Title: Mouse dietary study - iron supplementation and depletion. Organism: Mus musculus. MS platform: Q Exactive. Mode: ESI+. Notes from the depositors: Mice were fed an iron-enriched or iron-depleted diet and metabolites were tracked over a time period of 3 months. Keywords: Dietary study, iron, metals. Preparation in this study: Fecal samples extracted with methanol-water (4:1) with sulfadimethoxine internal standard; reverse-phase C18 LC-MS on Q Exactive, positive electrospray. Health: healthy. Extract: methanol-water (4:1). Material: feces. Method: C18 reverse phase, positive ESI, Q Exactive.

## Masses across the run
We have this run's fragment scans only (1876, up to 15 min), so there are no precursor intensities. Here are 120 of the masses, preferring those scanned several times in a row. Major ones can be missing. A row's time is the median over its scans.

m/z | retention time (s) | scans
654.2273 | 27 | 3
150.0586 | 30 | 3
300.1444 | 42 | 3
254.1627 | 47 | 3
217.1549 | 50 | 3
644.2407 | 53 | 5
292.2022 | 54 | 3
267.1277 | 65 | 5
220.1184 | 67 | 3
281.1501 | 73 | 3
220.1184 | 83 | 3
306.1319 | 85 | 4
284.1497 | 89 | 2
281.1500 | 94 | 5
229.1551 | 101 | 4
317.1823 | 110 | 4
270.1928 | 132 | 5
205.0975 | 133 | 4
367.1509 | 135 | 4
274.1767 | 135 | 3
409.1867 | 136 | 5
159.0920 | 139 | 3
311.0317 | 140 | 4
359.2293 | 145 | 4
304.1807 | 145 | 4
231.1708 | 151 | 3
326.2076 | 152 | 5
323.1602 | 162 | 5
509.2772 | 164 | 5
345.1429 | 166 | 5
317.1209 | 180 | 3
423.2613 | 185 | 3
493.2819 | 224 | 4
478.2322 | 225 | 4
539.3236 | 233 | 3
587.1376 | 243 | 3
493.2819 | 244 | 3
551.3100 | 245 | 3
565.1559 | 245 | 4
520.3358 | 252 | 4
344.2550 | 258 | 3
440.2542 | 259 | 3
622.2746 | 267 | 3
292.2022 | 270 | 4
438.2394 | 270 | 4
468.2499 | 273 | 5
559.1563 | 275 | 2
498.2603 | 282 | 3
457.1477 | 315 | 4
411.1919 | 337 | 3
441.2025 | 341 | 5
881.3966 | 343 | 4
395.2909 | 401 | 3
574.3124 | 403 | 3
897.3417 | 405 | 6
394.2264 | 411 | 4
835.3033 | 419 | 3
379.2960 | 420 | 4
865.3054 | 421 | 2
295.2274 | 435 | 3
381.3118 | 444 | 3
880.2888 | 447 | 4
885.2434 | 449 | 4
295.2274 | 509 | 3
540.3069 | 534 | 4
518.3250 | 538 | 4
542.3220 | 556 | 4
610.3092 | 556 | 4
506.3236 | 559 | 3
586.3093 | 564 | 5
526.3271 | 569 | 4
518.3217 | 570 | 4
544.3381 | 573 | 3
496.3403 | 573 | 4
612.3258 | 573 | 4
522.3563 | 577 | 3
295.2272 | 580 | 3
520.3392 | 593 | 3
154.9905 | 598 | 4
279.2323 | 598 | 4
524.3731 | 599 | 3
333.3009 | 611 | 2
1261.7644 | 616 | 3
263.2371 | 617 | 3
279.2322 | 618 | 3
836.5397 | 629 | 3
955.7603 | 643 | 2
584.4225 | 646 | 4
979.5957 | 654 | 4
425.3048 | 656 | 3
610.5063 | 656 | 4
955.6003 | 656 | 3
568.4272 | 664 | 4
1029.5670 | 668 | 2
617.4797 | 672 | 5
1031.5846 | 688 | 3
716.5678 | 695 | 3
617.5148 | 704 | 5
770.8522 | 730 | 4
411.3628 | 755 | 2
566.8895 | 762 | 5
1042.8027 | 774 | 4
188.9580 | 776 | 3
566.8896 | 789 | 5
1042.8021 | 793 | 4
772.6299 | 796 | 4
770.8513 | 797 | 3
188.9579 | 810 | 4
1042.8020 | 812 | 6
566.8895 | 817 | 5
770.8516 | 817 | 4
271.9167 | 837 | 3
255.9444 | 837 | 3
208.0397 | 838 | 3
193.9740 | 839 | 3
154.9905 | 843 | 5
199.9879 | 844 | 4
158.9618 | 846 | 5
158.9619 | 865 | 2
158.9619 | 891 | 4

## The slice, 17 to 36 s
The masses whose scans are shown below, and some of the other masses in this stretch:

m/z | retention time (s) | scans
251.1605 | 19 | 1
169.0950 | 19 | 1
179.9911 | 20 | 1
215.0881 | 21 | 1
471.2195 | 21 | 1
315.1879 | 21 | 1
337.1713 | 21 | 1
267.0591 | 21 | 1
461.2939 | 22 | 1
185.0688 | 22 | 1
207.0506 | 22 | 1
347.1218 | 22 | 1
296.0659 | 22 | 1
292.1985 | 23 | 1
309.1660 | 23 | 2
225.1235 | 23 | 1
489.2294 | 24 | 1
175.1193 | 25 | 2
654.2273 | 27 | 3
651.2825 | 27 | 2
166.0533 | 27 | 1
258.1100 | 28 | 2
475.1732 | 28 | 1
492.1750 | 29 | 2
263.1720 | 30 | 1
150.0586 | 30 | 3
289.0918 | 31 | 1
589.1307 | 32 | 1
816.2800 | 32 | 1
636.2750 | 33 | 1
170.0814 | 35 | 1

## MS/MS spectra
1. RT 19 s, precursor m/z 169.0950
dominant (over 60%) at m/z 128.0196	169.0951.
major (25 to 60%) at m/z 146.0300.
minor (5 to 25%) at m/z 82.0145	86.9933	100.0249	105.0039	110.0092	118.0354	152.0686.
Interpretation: Likely magnesium adduct ion: MgC7H15NO2+. (p = 0.58)

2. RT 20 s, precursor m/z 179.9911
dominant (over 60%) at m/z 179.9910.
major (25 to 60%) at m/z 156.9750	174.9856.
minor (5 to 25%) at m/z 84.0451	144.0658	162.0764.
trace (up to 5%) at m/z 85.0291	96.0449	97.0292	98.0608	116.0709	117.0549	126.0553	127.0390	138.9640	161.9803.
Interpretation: Not annotated.

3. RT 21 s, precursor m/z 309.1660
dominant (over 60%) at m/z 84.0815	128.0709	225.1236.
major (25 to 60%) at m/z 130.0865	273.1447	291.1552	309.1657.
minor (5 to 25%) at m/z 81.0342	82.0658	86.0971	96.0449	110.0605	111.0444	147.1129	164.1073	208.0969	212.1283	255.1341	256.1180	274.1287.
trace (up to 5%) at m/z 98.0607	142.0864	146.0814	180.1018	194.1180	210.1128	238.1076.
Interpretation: Neutral losses: H4O2 (two waters) to 273.1447. [M+H]+ of fructosyl-lysine (C12H24N2O7); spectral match. NC(CCCCNCC(=O)C(O)C(O)C(O)CO)C(=O)O Stereochemistry is not determined. Class: Carboxylic acids and derivatives.

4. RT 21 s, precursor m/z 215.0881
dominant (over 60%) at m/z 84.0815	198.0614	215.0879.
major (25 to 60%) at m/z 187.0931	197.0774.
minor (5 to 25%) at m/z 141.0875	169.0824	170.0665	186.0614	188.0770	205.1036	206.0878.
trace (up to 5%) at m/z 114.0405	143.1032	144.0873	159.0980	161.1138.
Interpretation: Neutral losses: NH3 to 198.0614, H2O to 197.0774, HCN to 188.0770, CO to 187.0931.

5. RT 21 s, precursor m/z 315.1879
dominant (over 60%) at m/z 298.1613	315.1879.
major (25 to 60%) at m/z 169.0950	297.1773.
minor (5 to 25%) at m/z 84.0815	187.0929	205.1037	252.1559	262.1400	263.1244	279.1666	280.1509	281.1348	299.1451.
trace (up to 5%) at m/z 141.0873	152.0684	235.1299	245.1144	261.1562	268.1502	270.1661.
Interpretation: Neutral losses: NH3 to 298.1613, H2O to 297.1773, H2O + NH3 to 280.1509. By mass alone: 84.0815 C5H10N+.

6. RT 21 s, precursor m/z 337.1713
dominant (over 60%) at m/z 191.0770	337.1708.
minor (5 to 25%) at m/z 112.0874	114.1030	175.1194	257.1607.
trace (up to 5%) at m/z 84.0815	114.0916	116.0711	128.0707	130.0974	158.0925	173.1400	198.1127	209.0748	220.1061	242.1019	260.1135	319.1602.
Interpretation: Neutral losses: C6H10O5 to 175.1194. By mass alone: 173.1400 C7H17N4O+, 158.0925 C6H12N3O2+, 114.1030 C5H12N3+, 112.0874 C5H10N3+, 84.0815 C5H10N+.

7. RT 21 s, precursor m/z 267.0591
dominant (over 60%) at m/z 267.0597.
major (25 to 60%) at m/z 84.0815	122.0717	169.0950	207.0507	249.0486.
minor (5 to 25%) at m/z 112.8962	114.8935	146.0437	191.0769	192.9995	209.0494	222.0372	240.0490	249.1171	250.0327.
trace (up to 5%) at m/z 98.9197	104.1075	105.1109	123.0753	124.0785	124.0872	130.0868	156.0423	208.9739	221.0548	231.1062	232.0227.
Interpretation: Neutral losses: NH3 to 250.0327, H2O to 249.0486, HCN to 240.0490, CH3NO to 222.0372. Assigned ions: 249.0486 C9H10N2NaO5+, 84.0815 C5H10N+. Ion formula probably C9H12N2NaO6+. (p = 0.58)

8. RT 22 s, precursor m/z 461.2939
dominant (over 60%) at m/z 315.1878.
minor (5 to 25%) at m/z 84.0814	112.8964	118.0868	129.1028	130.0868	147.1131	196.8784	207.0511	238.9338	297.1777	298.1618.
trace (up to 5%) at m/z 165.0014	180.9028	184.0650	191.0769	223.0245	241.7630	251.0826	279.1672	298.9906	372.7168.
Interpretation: By mass alone: 147.1131 C6H15N2O2+, 130.0868 C6H12NO2+, 129.1028 C6H13N2O+, 118.0868 C5H12NO2+, 84.0814 C5H10N+.

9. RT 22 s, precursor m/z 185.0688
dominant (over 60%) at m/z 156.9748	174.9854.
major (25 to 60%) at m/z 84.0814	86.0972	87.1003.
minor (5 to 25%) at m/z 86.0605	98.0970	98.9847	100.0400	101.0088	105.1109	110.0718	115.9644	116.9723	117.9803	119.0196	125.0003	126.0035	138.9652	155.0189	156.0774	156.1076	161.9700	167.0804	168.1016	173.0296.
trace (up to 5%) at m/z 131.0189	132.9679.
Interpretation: By mass alone: 110.0718 C5H8N3+, 100.0400 C4H6NO2+, 86.0605 C4H8NO+.

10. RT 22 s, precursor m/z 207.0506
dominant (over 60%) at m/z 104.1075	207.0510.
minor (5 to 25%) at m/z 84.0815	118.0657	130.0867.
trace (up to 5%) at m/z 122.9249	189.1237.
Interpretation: No confident match or formula.

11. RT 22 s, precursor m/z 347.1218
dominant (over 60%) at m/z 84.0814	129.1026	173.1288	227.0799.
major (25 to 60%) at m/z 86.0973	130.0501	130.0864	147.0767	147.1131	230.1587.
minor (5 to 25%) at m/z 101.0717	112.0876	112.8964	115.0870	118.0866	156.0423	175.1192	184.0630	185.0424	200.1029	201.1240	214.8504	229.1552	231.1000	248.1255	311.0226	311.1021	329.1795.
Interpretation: Appears at about the same time as scan 3, and the two masses fit one molecule, C12H24N2O7, as [M+H]+ there and [M+K]+ here. Going by this scan only: Neutral losses: 2 H2O to 311.1021. By mass alone: 147.1131 C6H15N2O2+, 130.0501 C5H8NO3+, 129.1026 C6H13N2O+, 86.0973 C5H12N+, 84.0814 C5H10N+. Tentative formulas, best first: C15H20N2NaO6+, score 0.14.

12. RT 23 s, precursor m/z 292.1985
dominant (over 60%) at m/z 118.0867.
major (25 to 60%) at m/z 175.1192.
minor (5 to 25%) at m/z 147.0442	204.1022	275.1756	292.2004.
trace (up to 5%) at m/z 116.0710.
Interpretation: By mass alone: 118.0867 C5H12NO2+.

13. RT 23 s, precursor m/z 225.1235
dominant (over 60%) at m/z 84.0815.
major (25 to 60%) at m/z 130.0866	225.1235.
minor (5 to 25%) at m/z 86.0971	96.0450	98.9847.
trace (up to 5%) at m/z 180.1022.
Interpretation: Assigned product ions: 130.0866 C6H12NO2+, 96.0450 C5H6NO+, 84.0815 C5H10N+. The ion is C11H17N2O3+. (p = 1.00) Class: Carboxylic acids and derivatives.

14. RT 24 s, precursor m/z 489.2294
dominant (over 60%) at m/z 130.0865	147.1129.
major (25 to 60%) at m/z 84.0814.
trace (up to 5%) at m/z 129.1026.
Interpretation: Ion formula probably C18H37N2O13+. This ion alone may not settle the call. (p = 0.89)

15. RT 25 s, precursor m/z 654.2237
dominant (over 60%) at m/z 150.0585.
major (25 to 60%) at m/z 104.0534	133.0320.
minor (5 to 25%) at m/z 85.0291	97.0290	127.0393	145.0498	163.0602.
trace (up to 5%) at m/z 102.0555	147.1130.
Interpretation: By mass alone: 127.0393 C6H7O3+, 97.0290 C5H5O2+, 85.0291 C4H5O2+.

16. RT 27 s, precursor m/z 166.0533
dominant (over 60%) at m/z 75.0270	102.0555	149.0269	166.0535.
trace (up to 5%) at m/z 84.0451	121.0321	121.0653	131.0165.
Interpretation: Neutral losses: NH3 to 149.0269. Assigned ions: 149.0269 C5H9O3S+, 102.0555 C4H8NO2+, 75.0270 C3H7S+. Likely Methionine sulfoxide, C[S+]([O-])CCC(N)C(=O)O (C5H11NO3S, [M+H]+). (p = 0.87). Class: Carboxylic acids and derivatives.
Candidates for C5H11NO3S [M+H]+, with the chance of each:
- Methionine sulfoxide, C[S+]([O-])CCC(N)C(=O)O 0.87
- none of these 0.13

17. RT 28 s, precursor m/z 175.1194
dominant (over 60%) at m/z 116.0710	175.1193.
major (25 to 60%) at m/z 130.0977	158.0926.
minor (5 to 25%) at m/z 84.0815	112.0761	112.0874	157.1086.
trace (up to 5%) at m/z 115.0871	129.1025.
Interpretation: Neutral losses: NH3 to 158.0926, CH3NO to 130.0977. Assigned product ions: 158.0926 C6H12N3O2+, 157.1086 C6H13N4O+, 130.0977 C5H12N3O+, 116.0710 C5H10NO2+, 112.0874 C5H10N3+, 84.0815 C5H10N+. Likely Arginine, NC(N)=NCCCC(N)C(=O)O (C6H14N4O2, [M+H]+). (p = 0.87). Class: Carboxylic acids and derivatives.
Candidates for C6H14N4O2 [M+H]+, with the chance of each:
- Arginine, NC(N)=NCCCC(N)C(=O)O 0.87
- none of these 0.13

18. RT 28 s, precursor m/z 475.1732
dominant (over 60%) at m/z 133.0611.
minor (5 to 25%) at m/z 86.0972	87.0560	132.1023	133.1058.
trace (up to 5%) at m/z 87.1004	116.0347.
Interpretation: By mass alone: 132.1023 C6H14NO2+, 87.0560 C3H7N2O+, 86.0972 C5H12N+.

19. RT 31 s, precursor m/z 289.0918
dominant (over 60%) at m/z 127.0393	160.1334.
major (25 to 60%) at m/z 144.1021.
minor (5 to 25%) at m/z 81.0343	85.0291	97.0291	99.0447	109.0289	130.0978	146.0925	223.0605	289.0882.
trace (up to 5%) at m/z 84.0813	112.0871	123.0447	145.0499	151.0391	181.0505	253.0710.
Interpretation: Neutral losses: C6H10O5 to 127.0393, C6H12O6 to 109.0289. Assigned product ions: 127.0393 C6H7O3+, 109.0289 C6H5O2+. The ion is C12H17O8+. (p = 0.93)

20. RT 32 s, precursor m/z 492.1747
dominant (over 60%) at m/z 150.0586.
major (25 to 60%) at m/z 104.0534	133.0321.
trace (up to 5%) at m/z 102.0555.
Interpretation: Tentative formulas, best first: C17H34NO13S+, score 0.14.

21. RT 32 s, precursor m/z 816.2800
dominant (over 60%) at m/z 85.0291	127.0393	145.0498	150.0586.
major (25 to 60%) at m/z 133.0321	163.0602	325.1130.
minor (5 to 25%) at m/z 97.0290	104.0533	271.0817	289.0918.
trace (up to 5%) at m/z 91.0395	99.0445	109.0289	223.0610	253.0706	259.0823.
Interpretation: By mass alone: 127.0393 C6H7O3+, 97.0290 C5H5O2+, 85.0291 C4H5O2+.

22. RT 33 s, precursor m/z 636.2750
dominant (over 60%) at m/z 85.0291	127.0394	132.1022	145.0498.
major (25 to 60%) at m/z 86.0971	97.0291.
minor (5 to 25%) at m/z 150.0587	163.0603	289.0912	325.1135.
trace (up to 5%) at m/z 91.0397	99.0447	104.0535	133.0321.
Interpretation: By mass alone: 132.1022 C6H14NO2+, 127.0394 C6H7O3+, 97.0291 C5H5O2+, 86.0971 C5H12N+, 85.0291 C4H5O2+. Tentative formulas, best first: C34H42N3O7S+, score 0.08.

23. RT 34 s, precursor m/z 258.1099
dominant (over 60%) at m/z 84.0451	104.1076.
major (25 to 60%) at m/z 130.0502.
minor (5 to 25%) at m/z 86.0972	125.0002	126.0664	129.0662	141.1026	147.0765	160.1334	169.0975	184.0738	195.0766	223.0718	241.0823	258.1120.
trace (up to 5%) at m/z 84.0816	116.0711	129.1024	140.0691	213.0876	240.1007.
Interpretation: Neutral losses: H3PO4 to 160.1334. Assigned ions: 130.0502 C5H8NO3+, 104.1076 C5H14NO+, 84.0451 C4H6NO+. Ion formula probably C8H21NO6P+. (p = 0.75)

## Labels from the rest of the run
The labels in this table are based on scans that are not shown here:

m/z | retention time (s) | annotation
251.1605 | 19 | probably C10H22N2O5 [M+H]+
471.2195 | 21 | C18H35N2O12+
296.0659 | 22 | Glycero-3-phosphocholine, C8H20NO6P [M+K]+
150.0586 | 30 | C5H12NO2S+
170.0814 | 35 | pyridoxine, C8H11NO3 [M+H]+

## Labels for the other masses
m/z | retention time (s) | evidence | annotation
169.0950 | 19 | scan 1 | probably a magnesium adduct ion
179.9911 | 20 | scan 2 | no label
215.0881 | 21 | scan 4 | no label
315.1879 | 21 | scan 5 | no label
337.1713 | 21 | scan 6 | no label
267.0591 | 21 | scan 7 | tentatively C9H12N2NaO6+
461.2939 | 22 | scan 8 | no label
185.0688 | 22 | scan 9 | no label
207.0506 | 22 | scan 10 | no label
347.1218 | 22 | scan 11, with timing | probably [M+K]+ of the molecule that gives 309.1660 (putatively fructosyl-lysine)
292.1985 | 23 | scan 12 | no label
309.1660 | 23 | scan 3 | putatively fructosyl-lysine, C12H24N2O7 [M+H]+
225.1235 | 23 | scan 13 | C11H17N2O3+
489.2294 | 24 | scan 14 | tentatively C18H37N2O13+
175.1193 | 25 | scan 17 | likely Arginine, C6H14N4O2 [M+H]+
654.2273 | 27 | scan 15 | no label
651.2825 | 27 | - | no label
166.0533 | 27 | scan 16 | likely Methionine sulfoxide, C5H11NO3S [M+H]+
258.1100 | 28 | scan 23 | tentatively C8H21NO6P+
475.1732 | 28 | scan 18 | no label
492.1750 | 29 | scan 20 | no label
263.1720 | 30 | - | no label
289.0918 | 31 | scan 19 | C12H17O8+
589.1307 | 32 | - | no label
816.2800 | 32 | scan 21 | no label
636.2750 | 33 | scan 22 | no label

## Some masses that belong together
- At 23 s, 2 masses probably come from one molecule, putatively fructosyl-lysine (C12H24N2O7): 309.1660 [M+H]+ and 347.1218 [M+K]+.